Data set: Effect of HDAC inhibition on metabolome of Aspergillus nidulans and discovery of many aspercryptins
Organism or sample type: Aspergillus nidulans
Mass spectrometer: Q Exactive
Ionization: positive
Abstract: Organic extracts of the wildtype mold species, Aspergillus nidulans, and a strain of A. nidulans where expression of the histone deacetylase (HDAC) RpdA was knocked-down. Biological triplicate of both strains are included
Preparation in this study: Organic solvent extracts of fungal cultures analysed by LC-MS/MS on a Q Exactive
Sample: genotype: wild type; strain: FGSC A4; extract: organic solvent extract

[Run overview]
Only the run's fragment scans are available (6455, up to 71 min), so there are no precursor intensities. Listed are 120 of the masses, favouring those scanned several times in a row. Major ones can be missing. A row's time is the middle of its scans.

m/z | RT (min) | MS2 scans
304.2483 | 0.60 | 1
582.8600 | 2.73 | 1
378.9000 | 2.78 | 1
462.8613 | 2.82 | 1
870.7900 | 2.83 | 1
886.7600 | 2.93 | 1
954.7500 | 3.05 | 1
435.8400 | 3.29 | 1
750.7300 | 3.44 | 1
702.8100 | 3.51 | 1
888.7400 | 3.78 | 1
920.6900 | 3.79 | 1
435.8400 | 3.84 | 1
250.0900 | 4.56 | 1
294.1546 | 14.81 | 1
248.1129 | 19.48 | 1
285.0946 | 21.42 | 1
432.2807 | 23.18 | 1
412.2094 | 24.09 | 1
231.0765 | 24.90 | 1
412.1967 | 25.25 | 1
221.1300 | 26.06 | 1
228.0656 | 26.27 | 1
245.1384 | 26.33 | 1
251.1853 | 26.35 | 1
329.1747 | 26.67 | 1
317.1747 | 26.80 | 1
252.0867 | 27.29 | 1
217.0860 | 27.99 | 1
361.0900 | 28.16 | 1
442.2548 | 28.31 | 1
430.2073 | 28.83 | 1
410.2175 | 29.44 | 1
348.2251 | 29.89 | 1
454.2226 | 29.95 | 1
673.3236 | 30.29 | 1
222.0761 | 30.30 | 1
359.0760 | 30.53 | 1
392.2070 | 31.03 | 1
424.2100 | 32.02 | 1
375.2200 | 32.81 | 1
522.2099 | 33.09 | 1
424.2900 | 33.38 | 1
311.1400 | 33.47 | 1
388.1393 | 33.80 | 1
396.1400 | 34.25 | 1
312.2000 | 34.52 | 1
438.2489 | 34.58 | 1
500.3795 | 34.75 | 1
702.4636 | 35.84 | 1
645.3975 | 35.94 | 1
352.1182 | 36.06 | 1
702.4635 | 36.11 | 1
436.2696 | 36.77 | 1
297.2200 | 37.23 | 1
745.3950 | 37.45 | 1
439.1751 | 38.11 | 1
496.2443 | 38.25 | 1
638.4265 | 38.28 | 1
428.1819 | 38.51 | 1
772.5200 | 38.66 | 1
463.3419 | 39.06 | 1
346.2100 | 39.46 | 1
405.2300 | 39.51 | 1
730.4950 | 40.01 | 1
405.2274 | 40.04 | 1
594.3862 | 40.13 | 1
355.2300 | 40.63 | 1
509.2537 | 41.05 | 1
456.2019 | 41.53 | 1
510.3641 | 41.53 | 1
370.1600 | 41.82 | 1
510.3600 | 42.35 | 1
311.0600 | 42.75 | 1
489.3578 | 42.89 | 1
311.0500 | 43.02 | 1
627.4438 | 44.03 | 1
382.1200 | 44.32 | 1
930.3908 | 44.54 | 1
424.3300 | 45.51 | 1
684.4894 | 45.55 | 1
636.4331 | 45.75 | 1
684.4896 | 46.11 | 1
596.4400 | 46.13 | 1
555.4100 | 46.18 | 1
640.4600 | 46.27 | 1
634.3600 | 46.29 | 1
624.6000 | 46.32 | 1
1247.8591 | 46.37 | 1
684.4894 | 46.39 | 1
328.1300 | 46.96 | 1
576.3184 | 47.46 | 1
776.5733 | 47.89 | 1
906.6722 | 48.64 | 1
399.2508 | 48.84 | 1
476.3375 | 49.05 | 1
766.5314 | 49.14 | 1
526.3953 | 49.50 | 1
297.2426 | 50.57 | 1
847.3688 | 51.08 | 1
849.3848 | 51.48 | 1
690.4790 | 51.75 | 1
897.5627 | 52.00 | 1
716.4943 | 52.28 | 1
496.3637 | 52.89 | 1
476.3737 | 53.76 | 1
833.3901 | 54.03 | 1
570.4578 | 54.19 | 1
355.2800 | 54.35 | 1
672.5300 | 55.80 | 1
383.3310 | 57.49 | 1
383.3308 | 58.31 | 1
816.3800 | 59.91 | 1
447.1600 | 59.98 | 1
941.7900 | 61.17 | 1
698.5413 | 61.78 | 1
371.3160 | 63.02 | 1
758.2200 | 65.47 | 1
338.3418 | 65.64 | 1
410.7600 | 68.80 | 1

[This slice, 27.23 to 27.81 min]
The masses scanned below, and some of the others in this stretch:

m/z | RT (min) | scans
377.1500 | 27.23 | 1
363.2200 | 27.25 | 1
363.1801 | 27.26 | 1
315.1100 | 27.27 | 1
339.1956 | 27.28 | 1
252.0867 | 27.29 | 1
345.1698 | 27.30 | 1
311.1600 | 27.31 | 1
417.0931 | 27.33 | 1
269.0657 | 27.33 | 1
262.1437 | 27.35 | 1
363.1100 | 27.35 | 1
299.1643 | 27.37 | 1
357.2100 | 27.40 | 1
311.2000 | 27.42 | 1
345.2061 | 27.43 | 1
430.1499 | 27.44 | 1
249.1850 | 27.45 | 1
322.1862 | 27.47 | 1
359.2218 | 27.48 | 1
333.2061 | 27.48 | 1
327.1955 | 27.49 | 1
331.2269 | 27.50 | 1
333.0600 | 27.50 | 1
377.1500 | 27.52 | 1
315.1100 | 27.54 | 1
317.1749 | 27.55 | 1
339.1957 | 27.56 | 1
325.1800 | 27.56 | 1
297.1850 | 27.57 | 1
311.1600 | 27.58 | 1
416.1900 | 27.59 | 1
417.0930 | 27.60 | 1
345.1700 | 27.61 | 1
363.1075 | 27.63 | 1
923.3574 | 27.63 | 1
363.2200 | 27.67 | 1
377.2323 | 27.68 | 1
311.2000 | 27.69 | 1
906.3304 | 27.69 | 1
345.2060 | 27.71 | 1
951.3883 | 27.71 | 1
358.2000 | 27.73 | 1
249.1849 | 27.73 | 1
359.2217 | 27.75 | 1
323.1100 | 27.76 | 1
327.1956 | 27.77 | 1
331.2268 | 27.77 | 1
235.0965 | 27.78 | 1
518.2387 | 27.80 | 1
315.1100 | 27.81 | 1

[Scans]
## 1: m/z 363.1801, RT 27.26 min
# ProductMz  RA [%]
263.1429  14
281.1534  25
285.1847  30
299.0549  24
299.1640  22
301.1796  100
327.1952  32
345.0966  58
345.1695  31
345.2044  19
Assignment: C20H27O6+; most likely C20H26O6 as [M+H]+. No structure assigned.
Assigned peaks:
345.1695: C20H25O5+ loss of H2O
301.1796: C19H25O3+ loss of CH2O3
299.1640: C19H23O3+ loss of CH2O2 + H2O
285.1847: C19H25O2+ loss of CH2O4
281.1534: C19H21O2+
263.1429: C19H19O+

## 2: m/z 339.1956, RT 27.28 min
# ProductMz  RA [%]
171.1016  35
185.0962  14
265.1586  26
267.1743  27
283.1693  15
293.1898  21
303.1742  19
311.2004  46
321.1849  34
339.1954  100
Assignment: The ion is C22H27O3+.
Assigned peaks:
339.1954: precursor
321.1849: C22H25O2+ loss of H2O
311.2004: C21H27O2+ loss of CO
303.1742: C22H23O+ loss of 2 H2O
293.1898: C21H25O+ loss of CH2O2
283.1693: C19H23O2+ loss of C3H4O
267.1743: C19H23O+ loss of C3H4O2
265.1586: C19H21O+ loss of C3H6O2
185.0962: C13H13O+ loss of C9H14O2
171.1016: C9H15O3+ loss of C13H12

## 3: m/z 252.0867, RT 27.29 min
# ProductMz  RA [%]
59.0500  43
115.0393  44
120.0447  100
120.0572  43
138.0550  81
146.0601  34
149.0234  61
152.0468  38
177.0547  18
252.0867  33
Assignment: C12H14NO5+; most likely C12H13NO5 as [M+H]+. No structure assigned.
Assigned peaks:
252.0867: precursor
177.0547: C10H9O3+ loss of C2H5NO2
152.0468: C8H8O3+•
149.0234: C8H5O3+ loss of C4H9NO2
146.0601: C9H8NO+ loss of C3H6O4
138.0550: C7H8NO2+ loss of C5H6O3
120.0572: C8H8O+•
120.0447: C7H6NO+ loss of C5H8O4
115.0393: C5H7O3+ loss of C7H7NO2
59.0500: C3H7O+ loss of C9H7NO4

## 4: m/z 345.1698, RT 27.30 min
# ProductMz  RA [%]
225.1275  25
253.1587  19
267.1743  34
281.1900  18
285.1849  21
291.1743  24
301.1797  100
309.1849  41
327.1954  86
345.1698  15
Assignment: The ion is C20H25O5+.
Assigned peaks:
345.1698: precursor
301.1797: C19H25O3+ loss of CO2
267.1743: C19H23O+ loss of CH2O4
253.1587: C18H21O+ loss of C2H4O4
225.1275: C16H17O+ loss of C4H8O4

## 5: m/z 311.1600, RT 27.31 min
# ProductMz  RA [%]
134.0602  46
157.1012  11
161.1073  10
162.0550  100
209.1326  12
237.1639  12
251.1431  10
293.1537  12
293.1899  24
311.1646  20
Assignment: Tentative composition C15H23N2O5+.
Assigned peaks:
311.1646: precursor
162.0550: C9H8NO2+ loss of C6H15NO3
161.1073: C10H13N2+ loss of C5H10O5
157.1012: C12H13+ loss of C3H10N2O5
134.0602: C8H8NO+ loss of C7H15NO4

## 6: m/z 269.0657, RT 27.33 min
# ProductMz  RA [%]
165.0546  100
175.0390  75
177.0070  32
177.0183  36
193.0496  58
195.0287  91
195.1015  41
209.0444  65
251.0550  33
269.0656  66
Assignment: C12H13O7+; most likely C12H12O7 as [M+H]+. No structure assigned.
Assigned peaks:
269.0656: precursor
251.0550: C12H11O6+ loss of H2O
209.0444: C10H9O5+ loss of C2H4O2
195.0287: C9H7O5+ loss of C3H6O2
193.0496: C10H9O4+ loss of C2H4O3
177.0183: C9H5O4+ loss of C3H8O3
175.0390: C10H7O3+ loss of C2H6O4
165.0546: C9H9O3+ loss of C3H4O4

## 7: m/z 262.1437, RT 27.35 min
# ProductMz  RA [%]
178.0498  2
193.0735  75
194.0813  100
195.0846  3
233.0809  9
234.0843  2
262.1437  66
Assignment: [M+H]+ of C15H19NO3; probably Zinnimidine, COc1c(C)c(OCC=C(C)C)cc2c1CN=C2O or a near isomer.
Ranked candidates for C15H19NO3 [M+H]+:
Zinnimidine, COc1c(C)c(OCC=C(C)C)cc2c1CN=C2O 0.49
none of these 0.51
Assigned peaks:
262.1437: precursor
194.0813: C10H12NO3+ loss of C5H8
193.0735: C10H11NO3+•

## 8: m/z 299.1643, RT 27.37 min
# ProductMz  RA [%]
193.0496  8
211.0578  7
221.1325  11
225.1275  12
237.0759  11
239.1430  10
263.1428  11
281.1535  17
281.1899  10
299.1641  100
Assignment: The ion is C19H23O3+.
Assigned peaks:
299.1641: precursor
281.1535: C19H21O2+ loss of H2O
263.1428: C19H19O+ loss of 2 H2O
239.1430: C17H19O+ loss of C2H4O2
225.1275: C16H17O+ loss of C3H6O2
221.1325: C17H17+ loss of C2H6O3

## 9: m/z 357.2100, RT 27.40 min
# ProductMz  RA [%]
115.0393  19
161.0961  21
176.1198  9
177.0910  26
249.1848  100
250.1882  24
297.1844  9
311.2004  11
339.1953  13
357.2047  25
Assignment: Formula candidates: C19H33O4S+ 0.13. By mass alone: 115.0393 C5H7O3+.

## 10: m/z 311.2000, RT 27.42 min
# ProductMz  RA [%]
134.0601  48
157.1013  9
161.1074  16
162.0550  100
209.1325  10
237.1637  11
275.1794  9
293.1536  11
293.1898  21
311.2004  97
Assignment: Reads as calcium adduct ion (CaC15H31N2O2+).

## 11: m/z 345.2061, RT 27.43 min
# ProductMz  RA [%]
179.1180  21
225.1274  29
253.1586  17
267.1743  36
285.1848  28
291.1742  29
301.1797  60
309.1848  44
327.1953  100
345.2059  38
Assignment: The ion is C21H29O4+.
Assigned peaks:
345.2059: precursor
327.1953: C21H27O3+ loss of H2O
309.1848: C21H25O2+ loss of 2 H2O
301.1797: C19H25O3+ loss of C2H4O
291.1742: C21H23O+ loss of 3 H2O
285.1848: C19H25O2+ loss of C2H4O2
267.1743: C19H23O+ loss of C2H6O3
253.1586: C18H21O+ loss of C3H8O3
225.1274: C16H17O+ loss of C5H12O3

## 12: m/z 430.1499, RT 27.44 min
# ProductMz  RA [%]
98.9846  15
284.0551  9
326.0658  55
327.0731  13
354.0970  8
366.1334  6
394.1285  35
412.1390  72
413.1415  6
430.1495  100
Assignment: C22H24NO8+; most likely C22H23NO8 as [M+H]+. No structure assigned.
Assigned peaks:
430.1495: precursor
412.1390: C22H22NO7+ loss of H2O
394.1285: C22H20NO6+ loss of 2 H2O
366.1334: C21H20NO5+ loss of CH2O2 + H2O
354.0970: C19H16NO6+ loss of C3H8O2
327.0731: C17H13NO6+•
326.0658: C17H12NO6+ loss of C5H12O2
284.0551: C15H10NO5+ loss of C7H14O3

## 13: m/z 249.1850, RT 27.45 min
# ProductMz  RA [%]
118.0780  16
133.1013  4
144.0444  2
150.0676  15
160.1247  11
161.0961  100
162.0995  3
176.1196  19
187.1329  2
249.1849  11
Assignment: The ion is C16H25O2+.
Assigned peaks:
249.1849: precursor
176.1196: C12H16O+•
161.0961: C11H13O+ loss of C5H12O
160.1247: C12H16+•
150.0676: C9H10O2+•
118.0780: C9H10+•

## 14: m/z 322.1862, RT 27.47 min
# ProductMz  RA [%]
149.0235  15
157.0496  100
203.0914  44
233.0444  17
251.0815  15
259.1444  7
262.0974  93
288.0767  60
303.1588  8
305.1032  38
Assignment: The ion is C14H28NO7+. A better scan would help confirm this. Some main peaks are unassigned, so the spectrum may be mixed.

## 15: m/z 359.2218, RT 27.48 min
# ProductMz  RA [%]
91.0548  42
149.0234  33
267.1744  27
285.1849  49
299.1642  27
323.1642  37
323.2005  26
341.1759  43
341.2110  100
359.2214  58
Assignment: The ion is C22H31O4+. This ion alone may not settle the call.
Assigned peaks:
359.2214: precursor
341.2110: C22H29O3+ loss of H2O
323.2005: C22H27O2+ loss of 2 H2O
299.1642: C19H23O3+ loss of C3H8O
285.1849: C19H25O2+ loss of C3H6O2
267.1744: C19H23O+ loss of C3H8O3
149.0234: C8H5O3+
91.0548: C7H7+

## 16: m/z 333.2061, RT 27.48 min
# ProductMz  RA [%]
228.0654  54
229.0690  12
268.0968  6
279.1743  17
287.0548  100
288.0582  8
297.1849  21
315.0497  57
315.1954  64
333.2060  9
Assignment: C20H29O4+; most likely C20H28O4 as [M+H]+. No structure assigned. Some main peaks are unassigned, so the spectrum may be mixed.

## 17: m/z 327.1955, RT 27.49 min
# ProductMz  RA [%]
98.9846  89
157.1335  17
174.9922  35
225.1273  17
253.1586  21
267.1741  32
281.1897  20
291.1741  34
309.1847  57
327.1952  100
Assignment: Tentative composition C21H27O3+.
Assigned peaks:
327.1952: precursor
309.1847: C21H25O2+ loss of H2O
291.1741: C21H23O+ loss of 2 H2O
281.1897: C20H25O+ loss of CH2O2
267.1741: C19H23O+ loss of C2H4O2
253.1586: C18H21O+ loss of C3H6O2
225.1273: C16H17O+ loss of C5H10O2

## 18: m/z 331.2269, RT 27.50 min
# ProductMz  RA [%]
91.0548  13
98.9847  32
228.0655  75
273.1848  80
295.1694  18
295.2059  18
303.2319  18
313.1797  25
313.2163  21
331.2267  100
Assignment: C21H31O3+; most likely C21H30O3 as [M+H]+. No structure assigned.
Ranked candidates for C21H30O3 [M+H]+:
Bezisterim, C#CC1(O)CCC2C3C(O)C=C4CC(O)CCC4(C)C3CCC21C 0.11
none of these 0.89
Assigned peaks:
331.2267: precursor
313.2163: C21H29O2+ loss of H2O
303.2319: C20H31O2+ loss of CO
295.2059: C21H27O+ loss of 2 H2O
273.1848: C18H25O2+ loss of C3H6O
91.0548: C7H7+

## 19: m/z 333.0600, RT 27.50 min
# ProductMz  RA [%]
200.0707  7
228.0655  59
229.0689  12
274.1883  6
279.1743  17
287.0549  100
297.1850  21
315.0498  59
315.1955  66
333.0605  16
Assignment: Tentative composition C16H13O8+.

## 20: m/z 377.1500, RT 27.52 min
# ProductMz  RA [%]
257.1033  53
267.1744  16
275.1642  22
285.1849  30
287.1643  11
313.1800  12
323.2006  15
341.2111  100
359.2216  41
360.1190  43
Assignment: Reads as calcium adduct ion (CaC16H28NO5Na+).

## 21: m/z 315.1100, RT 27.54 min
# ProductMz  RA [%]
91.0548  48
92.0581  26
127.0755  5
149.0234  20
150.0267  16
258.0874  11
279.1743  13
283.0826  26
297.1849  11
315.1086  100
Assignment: Formula candidates: C15H15N4O4+ 0.09. By mass alone: 91.0548 C7H7+. Commonly read as 91.0548 (benzyl or tropylium), though other structures fit.

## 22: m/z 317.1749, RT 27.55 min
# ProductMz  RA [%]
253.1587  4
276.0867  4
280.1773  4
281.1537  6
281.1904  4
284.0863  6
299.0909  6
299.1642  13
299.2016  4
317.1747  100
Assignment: C19H25O4+; most likely C19H24O4 as [M+H]+. No structure assigned.

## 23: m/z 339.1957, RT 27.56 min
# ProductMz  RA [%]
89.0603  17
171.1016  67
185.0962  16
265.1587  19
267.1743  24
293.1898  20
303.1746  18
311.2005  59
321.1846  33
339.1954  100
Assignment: The ion is C22H27O3+.
Assigned peaks:
339.1954: precursor
321.1846: C22H25O2+ loss of H2O
311.2005: C21H27O2+ loss of CO
303.1746: C22H23O+ loss of 2 H2O
293.1898: C21H25O+ loss of CH2O2
267.1743: C19H23O+ loss of C3H4O2
265.1587: C19H21O+ loss of C3H6O2
185.0962: C13H13O+ loss of C9H14O2
171.1016: C9H15O3+ loss of C13H12

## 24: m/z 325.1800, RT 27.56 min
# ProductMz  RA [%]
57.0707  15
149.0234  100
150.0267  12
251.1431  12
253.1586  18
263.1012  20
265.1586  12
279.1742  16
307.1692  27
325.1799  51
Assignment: The ion is C21H25O3+.
Assigned peaks:
325.1799: precursor
307.1692: C21H23O2+ loss of H2O
279.1742: C20H23O+ loss of CH2O2
265.1586: C19H21O+ loss of C2H4O2
253.1586: C18H21O+ loss of C3H4O2
251.1431: C18H19O+ loss of C3H6O2
149.0234: C8H5O3+ loss of C13H20
57.0707: C4H9+

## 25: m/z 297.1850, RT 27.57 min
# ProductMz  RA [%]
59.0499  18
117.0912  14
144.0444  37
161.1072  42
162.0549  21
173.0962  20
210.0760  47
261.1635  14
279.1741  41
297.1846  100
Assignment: Tentative composition C20H25O2+.
Assigned peaks:
297.1846: precursor
279.1741: C20H23O+ loss of H2O
261.1635: C20H21+ loss of 2 H2O
173.0962: C12H13O+ loss of C8H12O
117.0912: C6H13O2+ loss of C14H12
59.0499: C3H7O+

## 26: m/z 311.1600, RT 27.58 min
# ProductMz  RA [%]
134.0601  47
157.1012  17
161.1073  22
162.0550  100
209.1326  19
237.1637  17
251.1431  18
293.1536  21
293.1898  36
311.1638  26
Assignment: Tentative composition C15H23N2O5+.
Assigned peaks:
311.1638: precursor
162.0550: C9H8NO2+ loss of C6H15NO3
161.1073: C10H13N2+ loss of C5H10O5
157.1012: C12H13+ loss of C3H10N2O5
134.0601: C8H8NO+ loss of C7H15NO4

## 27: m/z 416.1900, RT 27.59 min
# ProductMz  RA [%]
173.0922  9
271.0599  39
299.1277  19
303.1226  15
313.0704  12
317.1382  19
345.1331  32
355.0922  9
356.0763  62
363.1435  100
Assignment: By mass alone: 173.0922 C7H13N2O3+.

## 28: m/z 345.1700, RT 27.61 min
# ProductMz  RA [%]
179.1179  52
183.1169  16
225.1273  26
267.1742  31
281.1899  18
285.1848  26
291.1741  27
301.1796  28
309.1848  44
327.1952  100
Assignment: The ion is C20H25O5+.

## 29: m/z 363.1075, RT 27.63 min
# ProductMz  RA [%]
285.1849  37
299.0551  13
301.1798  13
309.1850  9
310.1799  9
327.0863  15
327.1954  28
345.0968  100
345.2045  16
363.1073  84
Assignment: C18H19O8+; most likely C18H18O8 as [M+H]+. No structure assigned.
Assigned peaks:
363.1073: precursor
345.0968: C18H17O7+ loss of H2O
327.0863: C18H15O6+ loss of 2 H2O
299.0551: C16H11O6+

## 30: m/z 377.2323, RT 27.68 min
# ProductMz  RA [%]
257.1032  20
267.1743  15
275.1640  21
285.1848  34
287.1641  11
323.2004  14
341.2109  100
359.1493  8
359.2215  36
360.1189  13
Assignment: The ion is C22H33O5+.
Assigned peaks:
359.2215: C22H31O4+ loss of H2O
341.2109: C22H29O3+ loss of 2 H2O
323.2004: C22H27O2+ loss of 3 H2O
287.1641: C18H23O3+ loss of C4H10O2
285.1848: C19H25O2+ loss of C3H8O3
275.1640: C17H23O3+ loss of C5H10O2
267.1743: C19H23O+

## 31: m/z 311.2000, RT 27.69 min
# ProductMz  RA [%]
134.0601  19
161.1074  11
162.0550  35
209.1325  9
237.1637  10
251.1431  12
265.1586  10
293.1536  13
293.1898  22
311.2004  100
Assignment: Reads as calcium adduct ion (CaC15H31N2O2+).

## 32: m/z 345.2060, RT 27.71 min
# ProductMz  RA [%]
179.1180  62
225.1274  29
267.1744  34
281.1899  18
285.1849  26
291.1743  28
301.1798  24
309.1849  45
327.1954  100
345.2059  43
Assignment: C21H29O4+; most likely C21H28O4 as [M+H]+. No structure assigned.
Ranked candidates for C21H28O4 [M+H]+:
21-Deoxycortisone, CC(=O)C1(O)CCC2C3CCC4=CC(=O)CCC4(C)C3C(=O)CC21C 0.29
CC1OC2C(=O)C3C(CC=C4CC(O)CCC43C)C3C(=O)CC1C23C 0.10
CC(=O)C1CCC2C3C(=O)CC4CC(=O)CCC4(C)C3C(=O)CC12C 0.08
Stizophyllin, CC(=O)C1=CCC2C3=CCC4=CC(O)C(O)CC4(C)C3CC(O)C12C 0.06
none of these 0.47
Assigned peaks:
345.2059: precursor
327.1954: C21H27O3+ loss of H2O
309.1849: C21H25O2+ loss of 2 H2O
301.1798: C19H25O3+ loss of C2H4O
291.1743: C21H23O+ loss of 3 H2O
285.1849: C19H25O2+ loss of C2H4O2
281.1899: C20H25O+ loss of CH2O2 + H2O
267.1744: C19H23O+ loss of C2H6O3
225.1274: C16H17O+ loss of C5H12O3

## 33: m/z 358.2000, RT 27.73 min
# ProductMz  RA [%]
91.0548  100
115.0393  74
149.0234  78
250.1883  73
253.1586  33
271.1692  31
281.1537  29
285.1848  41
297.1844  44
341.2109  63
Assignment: C21H28NO4+; most likely C21H24O4 as [M+NH4]+. No structure assigned. A better scan would help confirm this.
Assigned peaks:
297.1844: C20H25O2+ loss of CH3NO2
285.1848: C19H25O2+ loss of C2H3NO2
281.1537: C19H21O2+ loss of C2H7NO2
271.1692: C18H23O2+ loss of C3H5NO2
253.1586: C18H21O+ loss of C3H7NO3
149.0234: C8H5O3+
115.0393: C5H7O3+
91.0548: C7H7+

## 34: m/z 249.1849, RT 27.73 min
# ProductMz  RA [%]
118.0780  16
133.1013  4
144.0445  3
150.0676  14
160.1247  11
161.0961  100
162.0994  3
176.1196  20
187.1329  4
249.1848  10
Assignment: The ion is C16H25O2+.
Assigned peaks:
249.1848: precursor
176.1196: C12H16O+•
161.0961: C11H13O+ loss of C5H12O
160.1247: C12H16+•
150.0676: C9H10O2+•
118.0780: C9H10+•

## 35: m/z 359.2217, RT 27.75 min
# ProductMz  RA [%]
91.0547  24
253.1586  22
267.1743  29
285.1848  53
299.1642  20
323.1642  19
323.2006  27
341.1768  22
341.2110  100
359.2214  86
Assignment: The ion is C22H31O4+.
Assigned peaks:
359.2214: precursor
341.2110: C22H29O3+ loss of H2O
323.2006: C22H27O2+ loss of 2 H2O
299.1642: C19H23O3+ loss of C3H8O
285.1848: C19H25O2+ loss of C3H6O2
267.1743: C19H23O+ loss of C3H8O3
253.1586: C18H21O+ loss of C4H10O3
91.0547: C7H7+

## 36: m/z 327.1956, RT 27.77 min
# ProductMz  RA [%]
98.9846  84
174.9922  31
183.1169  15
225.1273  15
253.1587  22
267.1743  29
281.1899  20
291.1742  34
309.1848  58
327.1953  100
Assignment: Tentative composition C21H27O3+.
Assigned peaks:
327.1953: precursor
309.1848: C21H25O2+ loss of H2O
291.1742: C21H23O+ loss of 2 H2O
281.1899: C20H25O+ loss of CH2O2
267.1743: C19H23O+ loss of C2H4O2
253.1587: C18H21O+ loss of C3H6O2
225.1273: C16H17O+ loss of C5H10O2
183.1169: C14H15+ loss of C7H12O3

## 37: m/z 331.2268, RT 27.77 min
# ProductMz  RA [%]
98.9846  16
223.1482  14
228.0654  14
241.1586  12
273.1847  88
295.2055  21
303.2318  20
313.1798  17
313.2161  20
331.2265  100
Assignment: The ion is C21H31O3+.
Assigned peaks:
331.2265: precursor
313.2161: C21H29O2+ loss of H2O
303.2318: C20H31O2+ loss of CO
295.2055: C21H27O+ loss of 2 H2O
273.1847: C18H25O2+ loss of C3H6O
241.1586: C17H21O+ loss of C4H10O2

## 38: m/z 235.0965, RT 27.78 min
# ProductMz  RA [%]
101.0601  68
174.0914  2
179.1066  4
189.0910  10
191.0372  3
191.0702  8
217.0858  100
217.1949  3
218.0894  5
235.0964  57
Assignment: C13H15O4+; most likely C13H14O4 as [M+H]+. No structure assigned.
Assigned peaks:
235.0964: precursor
217.0858: C13H13O3+ loss of H2O
191.0702: C11H11O3+ loss of C2H4O
189.0910: C12H13O2+ loss of CH2O2
101.0601: C5H9O2+ loss of C8H6O2

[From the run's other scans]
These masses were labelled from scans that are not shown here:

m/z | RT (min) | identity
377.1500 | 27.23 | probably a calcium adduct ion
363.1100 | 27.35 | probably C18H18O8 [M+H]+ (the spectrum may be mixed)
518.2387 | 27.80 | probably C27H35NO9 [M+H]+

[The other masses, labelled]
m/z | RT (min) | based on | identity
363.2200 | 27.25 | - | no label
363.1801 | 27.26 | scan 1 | probably C20H26O6 [M+H]+
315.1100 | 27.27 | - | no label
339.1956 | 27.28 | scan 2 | C22H27O3+
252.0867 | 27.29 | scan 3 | probably C12H13NO5 [M+H]+
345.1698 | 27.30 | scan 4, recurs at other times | C20H25O5+ (perhaps background, or a peak's tail)
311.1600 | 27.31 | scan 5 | tentatively C15H23N2O5+
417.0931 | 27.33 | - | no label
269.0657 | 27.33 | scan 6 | probably C12H12O7 [M+H]+
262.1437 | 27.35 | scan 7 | likely Zinnimidine or an isomer, C15H19NO3 [M+H]+
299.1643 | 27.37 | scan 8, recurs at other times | C19H23O3+ (perhaps background, or a peak's tail)
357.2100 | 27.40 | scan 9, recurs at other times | no label (perhaps background, or a peak's tail)
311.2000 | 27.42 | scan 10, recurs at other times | probably a calcium adduct ion (perhaps background, or a peak's tail)
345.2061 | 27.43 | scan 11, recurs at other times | C21H29O4+ (perhaps background, or a peak's tail)
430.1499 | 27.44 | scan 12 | probably C22H23NO8 [M+H]+
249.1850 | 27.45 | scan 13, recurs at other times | C16H25O2+ (perhaps background, or a peak's tail)
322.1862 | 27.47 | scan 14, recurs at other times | probably C14H28NO7+ (the spectrum may be mixed) (perhaps background, or a peak's tail)
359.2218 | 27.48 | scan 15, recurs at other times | probably C22H31O4+ (perhaps background, or a peak's tail)
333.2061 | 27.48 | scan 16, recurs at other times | probably C20H28O4 [M+H]+ (the spectrum may be mixed) (perhaps background, or a peak's tail)
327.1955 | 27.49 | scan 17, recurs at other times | tentatively C21H27O3+ (perhaps background, or a peak's tail)
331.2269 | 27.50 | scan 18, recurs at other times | probably C21H30O3 [M+H]+ (perhaps background, or a peak's tail)
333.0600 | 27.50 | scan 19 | tentatively C16H13O8+
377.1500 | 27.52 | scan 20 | probably a calcium adduct ion
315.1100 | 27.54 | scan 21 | no label
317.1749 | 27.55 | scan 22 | probably C19H24O4 [M+H]+
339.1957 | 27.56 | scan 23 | C22H27O3+
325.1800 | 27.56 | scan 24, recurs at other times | C21H25O3+ (perhaps background, or a peak's tail)
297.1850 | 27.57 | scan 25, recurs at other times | tentatively C20H25O2+ (perhaps background, or a peak's tail)
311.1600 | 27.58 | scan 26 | tentatively C15H23N2O5+
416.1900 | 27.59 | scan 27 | no label
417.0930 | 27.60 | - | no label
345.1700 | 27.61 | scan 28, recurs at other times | probably C20H25O5+ (perhaps background, or a peak's tail)
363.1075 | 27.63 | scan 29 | probably C18H18O8 [M+H]+
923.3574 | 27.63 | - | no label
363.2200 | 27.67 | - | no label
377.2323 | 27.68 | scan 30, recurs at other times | C22H33O5+ (perhaps background, or a peak's tail)
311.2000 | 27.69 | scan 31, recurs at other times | probably a calcium adduct ion (perhaps background, or a peak's tail)
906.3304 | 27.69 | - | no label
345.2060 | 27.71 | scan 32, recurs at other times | probably C21H28O4 [M+H]+ (perhaps background, or a peak's tail)
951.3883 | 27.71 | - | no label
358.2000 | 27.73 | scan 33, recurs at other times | probably C21H24O4 [M+NH4]+ (perhaps background, or a peak's tail)
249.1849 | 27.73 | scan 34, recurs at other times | C16H25O2+ (perhaps background, or a peak's tail)
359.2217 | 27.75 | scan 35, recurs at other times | C22H31O4+ (perhaps background, or a peak's tail)
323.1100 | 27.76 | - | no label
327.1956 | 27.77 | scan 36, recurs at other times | tentatively C21H27O3+ (perhaps background, or a peak's tail)
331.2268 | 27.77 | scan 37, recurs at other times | C21H31O3+ (perhaps background, or a peak's tail)
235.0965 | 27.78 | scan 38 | probably C13H14O4 [M+H]+
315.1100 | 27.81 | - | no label